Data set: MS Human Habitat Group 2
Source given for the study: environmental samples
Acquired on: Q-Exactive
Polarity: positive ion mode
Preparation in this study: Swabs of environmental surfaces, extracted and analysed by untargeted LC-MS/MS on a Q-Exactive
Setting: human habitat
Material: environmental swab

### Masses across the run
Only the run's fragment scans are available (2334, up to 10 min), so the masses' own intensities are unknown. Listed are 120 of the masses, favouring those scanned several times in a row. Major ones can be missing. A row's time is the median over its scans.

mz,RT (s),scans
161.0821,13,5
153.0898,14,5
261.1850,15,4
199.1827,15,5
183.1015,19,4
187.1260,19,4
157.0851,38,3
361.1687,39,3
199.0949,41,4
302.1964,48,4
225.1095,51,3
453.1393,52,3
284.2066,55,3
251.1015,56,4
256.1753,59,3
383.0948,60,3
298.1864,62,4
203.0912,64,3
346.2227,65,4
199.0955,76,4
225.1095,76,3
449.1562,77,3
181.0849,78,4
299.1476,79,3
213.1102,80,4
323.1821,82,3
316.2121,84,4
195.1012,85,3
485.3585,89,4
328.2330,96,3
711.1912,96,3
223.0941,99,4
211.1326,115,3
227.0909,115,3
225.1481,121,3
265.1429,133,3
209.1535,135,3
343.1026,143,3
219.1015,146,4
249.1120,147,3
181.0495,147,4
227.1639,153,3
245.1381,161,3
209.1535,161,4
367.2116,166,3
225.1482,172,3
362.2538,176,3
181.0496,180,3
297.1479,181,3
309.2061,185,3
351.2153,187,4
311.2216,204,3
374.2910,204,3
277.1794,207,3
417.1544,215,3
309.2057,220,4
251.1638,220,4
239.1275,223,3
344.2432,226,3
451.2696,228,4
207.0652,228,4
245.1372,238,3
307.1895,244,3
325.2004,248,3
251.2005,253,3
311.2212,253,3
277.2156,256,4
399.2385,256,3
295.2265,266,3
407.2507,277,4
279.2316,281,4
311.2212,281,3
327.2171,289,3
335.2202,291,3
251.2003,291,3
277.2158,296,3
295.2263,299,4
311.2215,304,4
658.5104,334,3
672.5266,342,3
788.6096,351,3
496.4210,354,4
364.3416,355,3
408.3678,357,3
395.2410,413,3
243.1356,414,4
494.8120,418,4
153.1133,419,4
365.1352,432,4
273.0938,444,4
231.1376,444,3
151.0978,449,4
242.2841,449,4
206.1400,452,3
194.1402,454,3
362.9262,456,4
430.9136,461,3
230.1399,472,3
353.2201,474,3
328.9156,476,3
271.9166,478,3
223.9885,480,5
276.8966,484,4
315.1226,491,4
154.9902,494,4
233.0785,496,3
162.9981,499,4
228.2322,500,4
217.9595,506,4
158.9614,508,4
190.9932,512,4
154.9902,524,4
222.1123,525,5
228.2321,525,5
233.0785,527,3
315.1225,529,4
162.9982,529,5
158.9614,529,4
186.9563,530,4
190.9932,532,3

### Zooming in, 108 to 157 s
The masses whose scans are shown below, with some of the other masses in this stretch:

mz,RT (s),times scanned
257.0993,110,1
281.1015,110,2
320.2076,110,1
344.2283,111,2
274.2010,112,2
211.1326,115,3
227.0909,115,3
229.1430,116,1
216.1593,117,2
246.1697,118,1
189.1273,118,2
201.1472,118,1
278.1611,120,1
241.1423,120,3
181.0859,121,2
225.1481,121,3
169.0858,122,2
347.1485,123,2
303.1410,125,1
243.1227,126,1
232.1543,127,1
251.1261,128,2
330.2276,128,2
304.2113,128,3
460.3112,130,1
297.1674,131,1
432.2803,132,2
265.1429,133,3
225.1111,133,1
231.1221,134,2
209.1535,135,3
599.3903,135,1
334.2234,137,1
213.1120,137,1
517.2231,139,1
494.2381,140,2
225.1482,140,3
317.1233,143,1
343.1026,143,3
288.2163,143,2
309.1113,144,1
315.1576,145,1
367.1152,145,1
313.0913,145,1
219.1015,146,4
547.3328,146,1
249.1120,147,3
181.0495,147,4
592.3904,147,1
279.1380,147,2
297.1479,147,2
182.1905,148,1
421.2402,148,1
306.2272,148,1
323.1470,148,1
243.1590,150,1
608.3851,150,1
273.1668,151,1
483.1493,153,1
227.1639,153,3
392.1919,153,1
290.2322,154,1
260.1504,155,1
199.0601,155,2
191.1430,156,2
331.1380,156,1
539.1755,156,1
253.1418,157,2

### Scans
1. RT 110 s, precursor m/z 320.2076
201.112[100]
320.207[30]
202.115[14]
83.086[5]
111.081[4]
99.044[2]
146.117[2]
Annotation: Candidate ion formulas, none certain: C15H30NO6+ 0.25.

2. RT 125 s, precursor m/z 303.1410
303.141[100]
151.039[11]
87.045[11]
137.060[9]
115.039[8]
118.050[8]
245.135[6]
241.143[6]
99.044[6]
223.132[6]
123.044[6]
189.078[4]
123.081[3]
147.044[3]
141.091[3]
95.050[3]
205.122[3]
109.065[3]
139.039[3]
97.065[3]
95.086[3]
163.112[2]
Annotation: Candidate ion formulas, none certain: C12H24NaO7+ 0.09. Fragments with one fitting formula: 141.091 C8H13O2+, 123.044 C7H7O2+, 118.050 C4H8NO3+, 99.044 C5H7O2+, 87.045 C4H7O2+.

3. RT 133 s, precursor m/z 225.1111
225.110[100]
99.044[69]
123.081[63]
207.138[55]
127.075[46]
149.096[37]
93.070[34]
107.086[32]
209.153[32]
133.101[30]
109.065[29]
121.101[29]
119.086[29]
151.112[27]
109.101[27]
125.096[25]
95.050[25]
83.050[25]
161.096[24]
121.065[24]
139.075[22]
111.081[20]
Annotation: Neutral losses: CH2O2 + H2O to 161.096, C2H2O3 to 151.112, C5H8O4 to 93.070. Fragments with one fitting formula: 133.101 C10H13+, 127.075 C7H11O2+, 107.086 C8H11+, 99.044 C5H7O2+, 93.070 C7H9+.

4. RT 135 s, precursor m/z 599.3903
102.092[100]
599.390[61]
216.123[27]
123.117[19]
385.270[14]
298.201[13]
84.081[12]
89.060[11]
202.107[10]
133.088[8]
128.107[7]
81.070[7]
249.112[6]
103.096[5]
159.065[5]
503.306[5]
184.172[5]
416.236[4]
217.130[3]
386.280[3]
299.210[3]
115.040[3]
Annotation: Candidate ion formulas, none certain: C31H55N2O9+ 0.36. Fragments with one fitting formula: 128.107 C7H14NO+, 123.117 C9H15+, 102.092 C5H12NO+, 89.060 C4H9O2+, 84.081 C5H10N+.

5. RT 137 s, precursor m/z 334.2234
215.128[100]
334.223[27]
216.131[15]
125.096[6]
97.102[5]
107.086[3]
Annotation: Candidate ion formulas, none certain: C16H32NO6+ 0.26. Fragments with one fitting formula: 97.102 C7H13+.

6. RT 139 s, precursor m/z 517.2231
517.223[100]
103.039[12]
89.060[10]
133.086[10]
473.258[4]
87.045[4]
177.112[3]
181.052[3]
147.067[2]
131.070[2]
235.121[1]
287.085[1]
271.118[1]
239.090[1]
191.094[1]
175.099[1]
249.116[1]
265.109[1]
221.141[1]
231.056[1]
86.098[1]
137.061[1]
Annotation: Fragments with one fitting formula: 131.070 C6H11O3+, 103.039 C4H7O3+, 89.060 C4H9O2+, 87.045 C4H7O2+.

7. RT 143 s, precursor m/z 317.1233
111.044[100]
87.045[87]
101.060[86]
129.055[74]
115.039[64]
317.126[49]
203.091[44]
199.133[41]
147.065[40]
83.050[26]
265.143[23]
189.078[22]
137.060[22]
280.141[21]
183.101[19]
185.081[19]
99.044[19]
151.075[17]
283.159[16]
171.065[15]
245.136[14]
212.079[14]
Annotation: Tentative composition C14H21O8+. Confidence 0.89.

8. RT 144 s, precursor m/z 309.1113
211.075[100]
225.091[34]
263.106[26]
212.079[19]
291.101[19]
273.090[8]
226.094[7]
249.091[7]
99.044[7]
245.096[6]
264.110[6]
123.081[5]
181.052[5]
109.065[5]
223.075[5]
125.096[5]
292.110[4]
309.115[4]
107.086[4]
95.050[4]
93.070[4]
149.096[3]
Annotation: Tentative composition C19H17O4+. Confidence 0.58.
Possible structures for C19H16O4 [M+H]+ (probability):
- 0.07 O=C1C=Cc2ccc(O)c(c2)-c2cc(ccc2O)CCC(=O)C1 (in silico)
- 0.04 O=C1C=CC(=O)Cc2ccc(O)c(c2)-c2cc(ccc2O)CC1 (in silico)
- 0.89 not listed

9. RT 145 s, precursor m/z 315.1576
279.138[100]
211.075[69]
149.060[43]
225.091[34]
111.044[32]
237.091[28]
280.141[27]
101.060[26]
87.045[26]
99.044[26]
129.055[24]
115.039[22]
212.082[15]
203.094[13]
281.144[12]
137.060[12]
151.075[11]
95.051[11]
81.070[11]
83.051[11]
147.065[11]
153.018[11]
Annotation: Tentative composition C19H23O4+. This scan alone may not settle the call. Confidence 0.57.
Possible structures for C19H22O4 [M+H]+ (probability):
- 0.16 Oc1ccc2cc1Oc1ccc(cc1)CCC(O)CC(O)CC2
- 0.03 Oc1ccc2cc1Oc1ccc(cc1)CCCCC(O)C(O)C2 (in silico)
- 0.81 not listed

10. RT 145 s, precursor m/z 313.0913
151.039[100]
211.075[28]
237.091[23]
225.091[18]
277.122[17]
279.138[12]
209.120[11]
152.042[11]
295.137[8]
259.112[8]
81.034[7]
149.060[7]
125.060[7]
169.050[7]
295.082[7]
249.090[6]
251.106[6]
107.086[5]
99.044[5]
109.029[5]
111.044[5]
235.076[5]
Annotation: Tentative composition C14H17O8+. Some main peaks are unassigned, so the spectrum may be mixed.

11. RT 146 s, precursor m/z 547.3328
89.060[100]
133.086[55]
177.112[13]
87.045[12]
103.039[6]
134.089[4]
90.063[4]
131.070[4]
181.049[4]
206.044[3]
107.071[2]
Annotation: [M+H]+ of C24H50O13, probably dodecaethylene glycol, OCCOCCOCCOCCOCCOCCOCCOCCOCCOCCOCCOCCO. Confidence 0.83. Likely class: Organooxygen compounds.
Possible structures for C24H50O13 [M+H]+ (probability):
- 0.83 dodecaethylene glycol, OCCOCCOCCOCCOCCOCCOCCOCCOCCOCCOCCOCCO
- 0.17 not listed

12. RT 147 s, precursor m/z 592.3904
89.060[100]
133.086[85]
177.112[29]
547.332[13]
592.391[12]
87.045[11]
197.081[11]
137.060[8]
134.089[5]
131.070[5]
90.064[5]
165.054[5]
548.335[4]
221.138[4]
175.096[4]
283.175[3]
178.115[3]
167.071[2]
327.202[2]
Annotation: Ion C26H58NO13+, likely [M+NH4]+ of C26H54O13; structure open. Confidence 0.77. Likely class: Organooxygen compounds.
Possible structures for C26H54O13 [M+NH4]+ (probability):
- 0.43 CCOCCOCCOCCOCCOCCOCCOCCOCCOCCOCCOCCOCCO
- 0.05 OCCOCCOCCOCCOCCOCCCCOCCOCCOCCOCCOCCOCCO
- 0.52 not listed

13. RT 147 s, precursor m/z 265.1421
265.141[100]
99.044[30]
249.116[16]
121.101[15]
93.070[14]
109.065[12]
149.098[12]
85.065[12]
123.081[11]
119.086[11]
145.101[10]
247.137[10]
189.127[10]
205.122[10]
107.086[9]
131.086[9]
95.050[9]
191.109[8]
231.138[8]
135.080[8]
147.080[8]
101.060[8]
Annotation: Tentative composition C13H22NaO4+. This ion alone may not settle the call. Confidence 0.69.

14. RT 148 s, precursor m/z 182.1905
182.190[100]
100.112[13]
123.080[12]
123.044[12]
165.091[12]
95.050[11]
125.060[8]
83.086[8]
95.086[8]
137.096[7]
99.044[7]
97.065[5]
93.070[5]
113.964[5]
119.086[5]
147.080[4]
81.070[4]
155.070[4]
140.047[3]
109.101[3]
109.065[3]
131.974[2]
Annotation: Ion formula C12H24N+; adduct and structure open.

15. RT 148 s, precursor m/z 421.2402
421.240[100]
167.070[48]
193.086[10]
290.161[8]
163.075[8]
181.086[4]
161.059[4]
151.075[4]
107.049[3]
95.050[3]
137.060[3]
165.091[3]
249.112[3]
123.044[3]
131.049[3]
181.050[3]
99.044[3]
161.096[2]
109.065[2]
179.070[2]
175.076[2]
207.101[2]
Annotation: Candidate ion formulas, none certain: C24H37O4S+ 0.43; C18H38NaO9+ 0.18. Fragments with one fitting formula: 123.044 C7H7O2+, 107.049 C7H7O+, 99.044 C5H7O2+, 95.050 C6H7O+.

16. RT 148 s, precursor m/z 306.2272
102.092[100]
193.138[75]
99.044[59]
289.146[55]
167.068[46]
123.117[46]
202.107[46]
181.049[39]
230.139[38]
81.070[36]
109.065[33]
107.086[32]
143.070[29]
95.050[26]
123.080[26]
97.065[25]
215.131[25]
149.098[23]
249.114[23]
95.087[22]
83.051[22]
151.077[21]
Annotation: Tentative composition C15H32NO5+. This ion alone may not settle the call. Confidence 0.74.

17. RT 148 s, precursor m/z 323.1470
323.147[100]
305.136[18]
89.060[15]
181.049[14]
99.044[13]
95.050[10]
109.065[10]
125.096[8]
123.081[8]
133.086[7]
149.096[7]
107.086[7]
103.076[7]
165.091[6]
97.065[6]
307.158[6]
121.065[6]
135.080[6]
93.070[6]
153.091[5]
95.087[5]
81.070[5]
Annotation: Ion C15H24NaO6+, likely [M+Na]+ of C15H24O6; structure open. This scan alone may not settle the call. Confidence 0.79.

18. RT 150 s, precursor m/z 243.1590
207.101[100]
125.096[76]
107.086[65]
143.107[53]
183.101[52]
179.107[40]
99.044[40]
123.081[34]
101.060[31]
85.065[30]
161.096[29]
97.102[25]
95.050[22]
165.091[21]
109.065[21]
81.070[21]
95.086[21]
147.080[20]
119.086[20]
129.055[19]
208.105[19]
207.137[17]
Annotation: Ion C13H23O4+, likely [M+H]+ of C13H22O4; structure open. Confidence 0.90.

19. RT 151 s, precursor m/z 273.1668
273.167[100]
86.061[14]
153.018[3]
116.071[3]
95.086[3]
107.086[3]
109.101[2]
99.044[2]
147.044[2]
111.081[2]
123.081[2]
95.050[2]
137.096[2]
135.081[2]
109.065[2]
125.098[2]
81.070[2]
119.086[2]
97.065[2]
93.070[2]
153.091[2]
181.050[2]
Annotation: Ion C12H26NaO5+, likely [M+Na]+ of C12H26O5; structure open. This ion alone may not settle the call. Confidence 0.84.

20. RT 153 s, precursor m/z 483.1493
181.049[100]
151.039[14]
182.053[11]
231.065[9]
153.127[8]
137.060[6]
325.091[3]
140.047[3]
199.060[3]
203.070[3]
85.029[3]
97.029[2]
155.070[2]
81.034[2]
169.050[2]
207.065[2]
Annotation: Ion C22H27O12+, likely [M+H]+ of C22H26O12; structure open. Confidence 1.00. Likely class: Tannins.
Possible structures for C22H26O12 [M+H]+ (probability):
- 0.13 COc1cc(OC2OC(COC(=O)c3cc(OC)c(O)c(OC)c3)C(O)C(O)C2O)ccc1O
- 0.07 4-Hydroxy-2-methoxyphenol 1-O-(6-O-syringoyl)glucoside, COc1cc(O)ccc1OC1OC(COC(=O)c2cc(OC)c(O)c(OC)c2)C(O)C(O)C1O
- 0.80 not listed

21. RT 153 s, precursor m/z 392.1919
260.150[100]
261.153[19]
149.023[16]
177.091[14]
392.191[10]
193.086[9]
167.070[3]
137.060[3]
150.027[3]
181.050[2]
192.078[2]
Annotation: Probably not a sample metabolite as such: magnesium adduct ion, MgC16H33N2O5Cl+. Confidence 0.54.

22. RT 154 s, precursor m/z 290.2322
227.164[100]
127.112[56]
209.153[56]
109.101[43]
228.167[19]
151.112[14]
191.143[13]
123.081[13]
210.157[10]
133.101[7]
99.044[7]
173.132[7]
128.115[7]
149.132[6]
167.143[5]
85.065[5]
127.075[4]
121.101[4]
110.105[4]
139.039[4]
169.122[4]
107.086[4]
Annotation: Ion C15H32NO4+, likely [M+NH4]+ of C15H28O4; structure open. Confidence 0.86.

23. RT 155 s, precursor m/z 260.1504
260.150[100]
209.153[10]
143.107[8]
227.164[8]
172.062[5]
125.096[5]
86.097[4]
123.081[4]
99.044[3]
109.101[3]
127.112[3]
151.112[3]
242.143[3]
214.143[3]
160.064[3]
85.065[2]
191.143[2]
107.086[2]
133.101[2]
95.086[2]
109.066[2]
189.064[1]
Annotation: Tentative composition C12H22NO5+. This spectrum alone may not be enough to confirm it. Confidence 0.67.

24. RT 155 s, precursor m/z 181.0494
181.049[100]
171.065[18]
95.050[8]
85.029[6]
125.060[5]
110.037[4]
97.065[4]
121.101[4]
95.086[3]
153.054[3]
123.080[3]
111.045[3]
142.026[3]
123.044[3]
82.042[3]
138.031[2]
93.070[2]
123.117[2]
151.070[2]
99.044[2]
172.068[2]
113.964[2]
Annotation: Ion formula C9H9O4+; adduct and structure open. Confidence 0.99.

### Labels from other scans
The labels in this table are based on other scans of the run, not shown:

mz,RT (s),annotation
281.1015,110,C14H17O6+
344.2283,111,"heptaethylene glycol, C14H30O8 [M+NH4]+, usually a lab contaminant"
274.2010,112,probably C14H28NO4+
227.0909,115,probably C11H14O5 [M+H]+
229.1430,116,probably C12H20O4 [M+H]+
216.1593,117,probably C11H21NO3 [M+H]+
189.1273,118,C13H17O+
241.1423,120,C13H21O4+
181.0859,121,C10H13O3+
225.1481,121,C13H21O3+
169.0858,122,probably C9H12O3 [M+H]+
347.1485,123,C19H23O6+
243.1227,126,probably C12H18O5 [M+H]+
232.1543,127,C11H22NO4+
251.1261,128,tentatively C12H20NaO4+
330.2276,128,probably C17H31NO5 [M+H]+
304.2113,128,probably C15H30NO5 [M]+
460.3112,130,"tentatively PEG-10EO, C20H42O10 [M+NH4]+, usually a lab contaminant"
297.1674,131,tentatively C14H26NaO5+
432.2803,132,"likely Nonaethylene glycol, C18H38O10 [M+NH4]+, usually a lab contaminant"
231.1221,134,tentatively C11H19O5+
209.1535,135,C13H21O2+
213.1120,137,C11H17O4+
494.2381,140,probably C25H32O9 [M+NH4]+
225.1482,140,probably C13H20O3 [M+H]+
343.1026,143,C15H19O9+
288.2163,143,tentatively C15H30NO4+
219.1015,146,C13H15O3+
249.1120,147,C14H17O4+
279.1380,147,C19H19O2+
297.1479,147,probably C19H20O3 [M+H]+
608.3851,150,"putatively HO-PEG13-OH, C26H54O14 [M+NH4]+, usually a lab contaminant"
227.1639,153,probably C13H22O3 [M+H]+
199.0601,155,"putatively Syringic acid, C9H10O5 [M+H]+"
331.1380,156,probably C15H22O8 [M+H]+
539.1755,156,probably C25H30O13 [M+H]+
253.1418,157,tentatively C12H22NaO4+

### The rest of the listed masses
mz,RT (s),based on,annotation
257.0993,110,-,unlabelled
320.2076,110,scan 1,unlabelled
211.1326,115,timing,probably [M+H-H2O]+ of the molecule that gives 229.1430 (C12H20O4)
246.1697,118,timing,probably [M+NH4]+ of the molecule that gives 229.1430 (C12H20O4)
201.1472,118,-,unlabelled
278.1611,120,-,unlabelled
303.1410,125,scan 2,unlabelled
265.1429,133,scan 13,tentatively C13H22NaO4+
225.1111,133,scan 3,unlabelled
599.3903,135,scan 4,unlabelled
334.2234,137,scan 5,unlabelled
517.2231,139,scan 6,unlabelled
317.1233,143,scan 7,tentatively C14H21O8+
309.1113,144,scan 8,tentatively C19H17O4+
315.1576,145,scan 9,tentatively C19H23O4+
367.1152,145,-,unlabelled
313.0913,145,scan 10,tentatively C14H17O8+ (the spectrum may be mixed)
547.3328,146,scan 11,"likely dodecaethylene glycol, C24H50O13 [M+H]+, usually a lab contaminant"
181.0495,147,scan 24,C9H9O4+
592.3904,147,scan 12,"probably C26H54O13 [M+NH4]+, in a PEG-type series, so probably a contaminant"
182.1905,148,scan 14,probably C12H24N+
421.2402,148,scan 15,unlabelled
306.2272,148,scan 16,tentatively C15H32NO5+
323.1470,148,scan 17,probably C15H24O6 [M+Na]+
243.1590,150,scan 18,probably C13H22O4 [M+H]+
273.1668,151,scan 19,probably C12H26O5 [M+Na]+
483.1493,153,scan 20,probably C22H26O12 [M+H]+
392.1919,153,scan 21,probably a magnesium adduct ion
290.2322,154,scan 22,probably C15H28O4 [M+NH4]+
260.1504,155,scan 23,tentatively C12H22NO5+
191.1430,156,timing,probably [M+H-2H2O]+ of the molecule that gives 227.1639 (C13H22O3)

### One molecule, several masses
- At 116 s, 3 masses probably come from one molecule, C12H20O4: 229.1430 [M+H]+, 246.1697 [M+NH4]+ and 211.1326 [M+H-H2O]+.
- At 153 s, 2 masses probably come from one molecule, C13H22O3: 227.1639 [M+H]+ and 191.1430 [M+H-2H2O]+.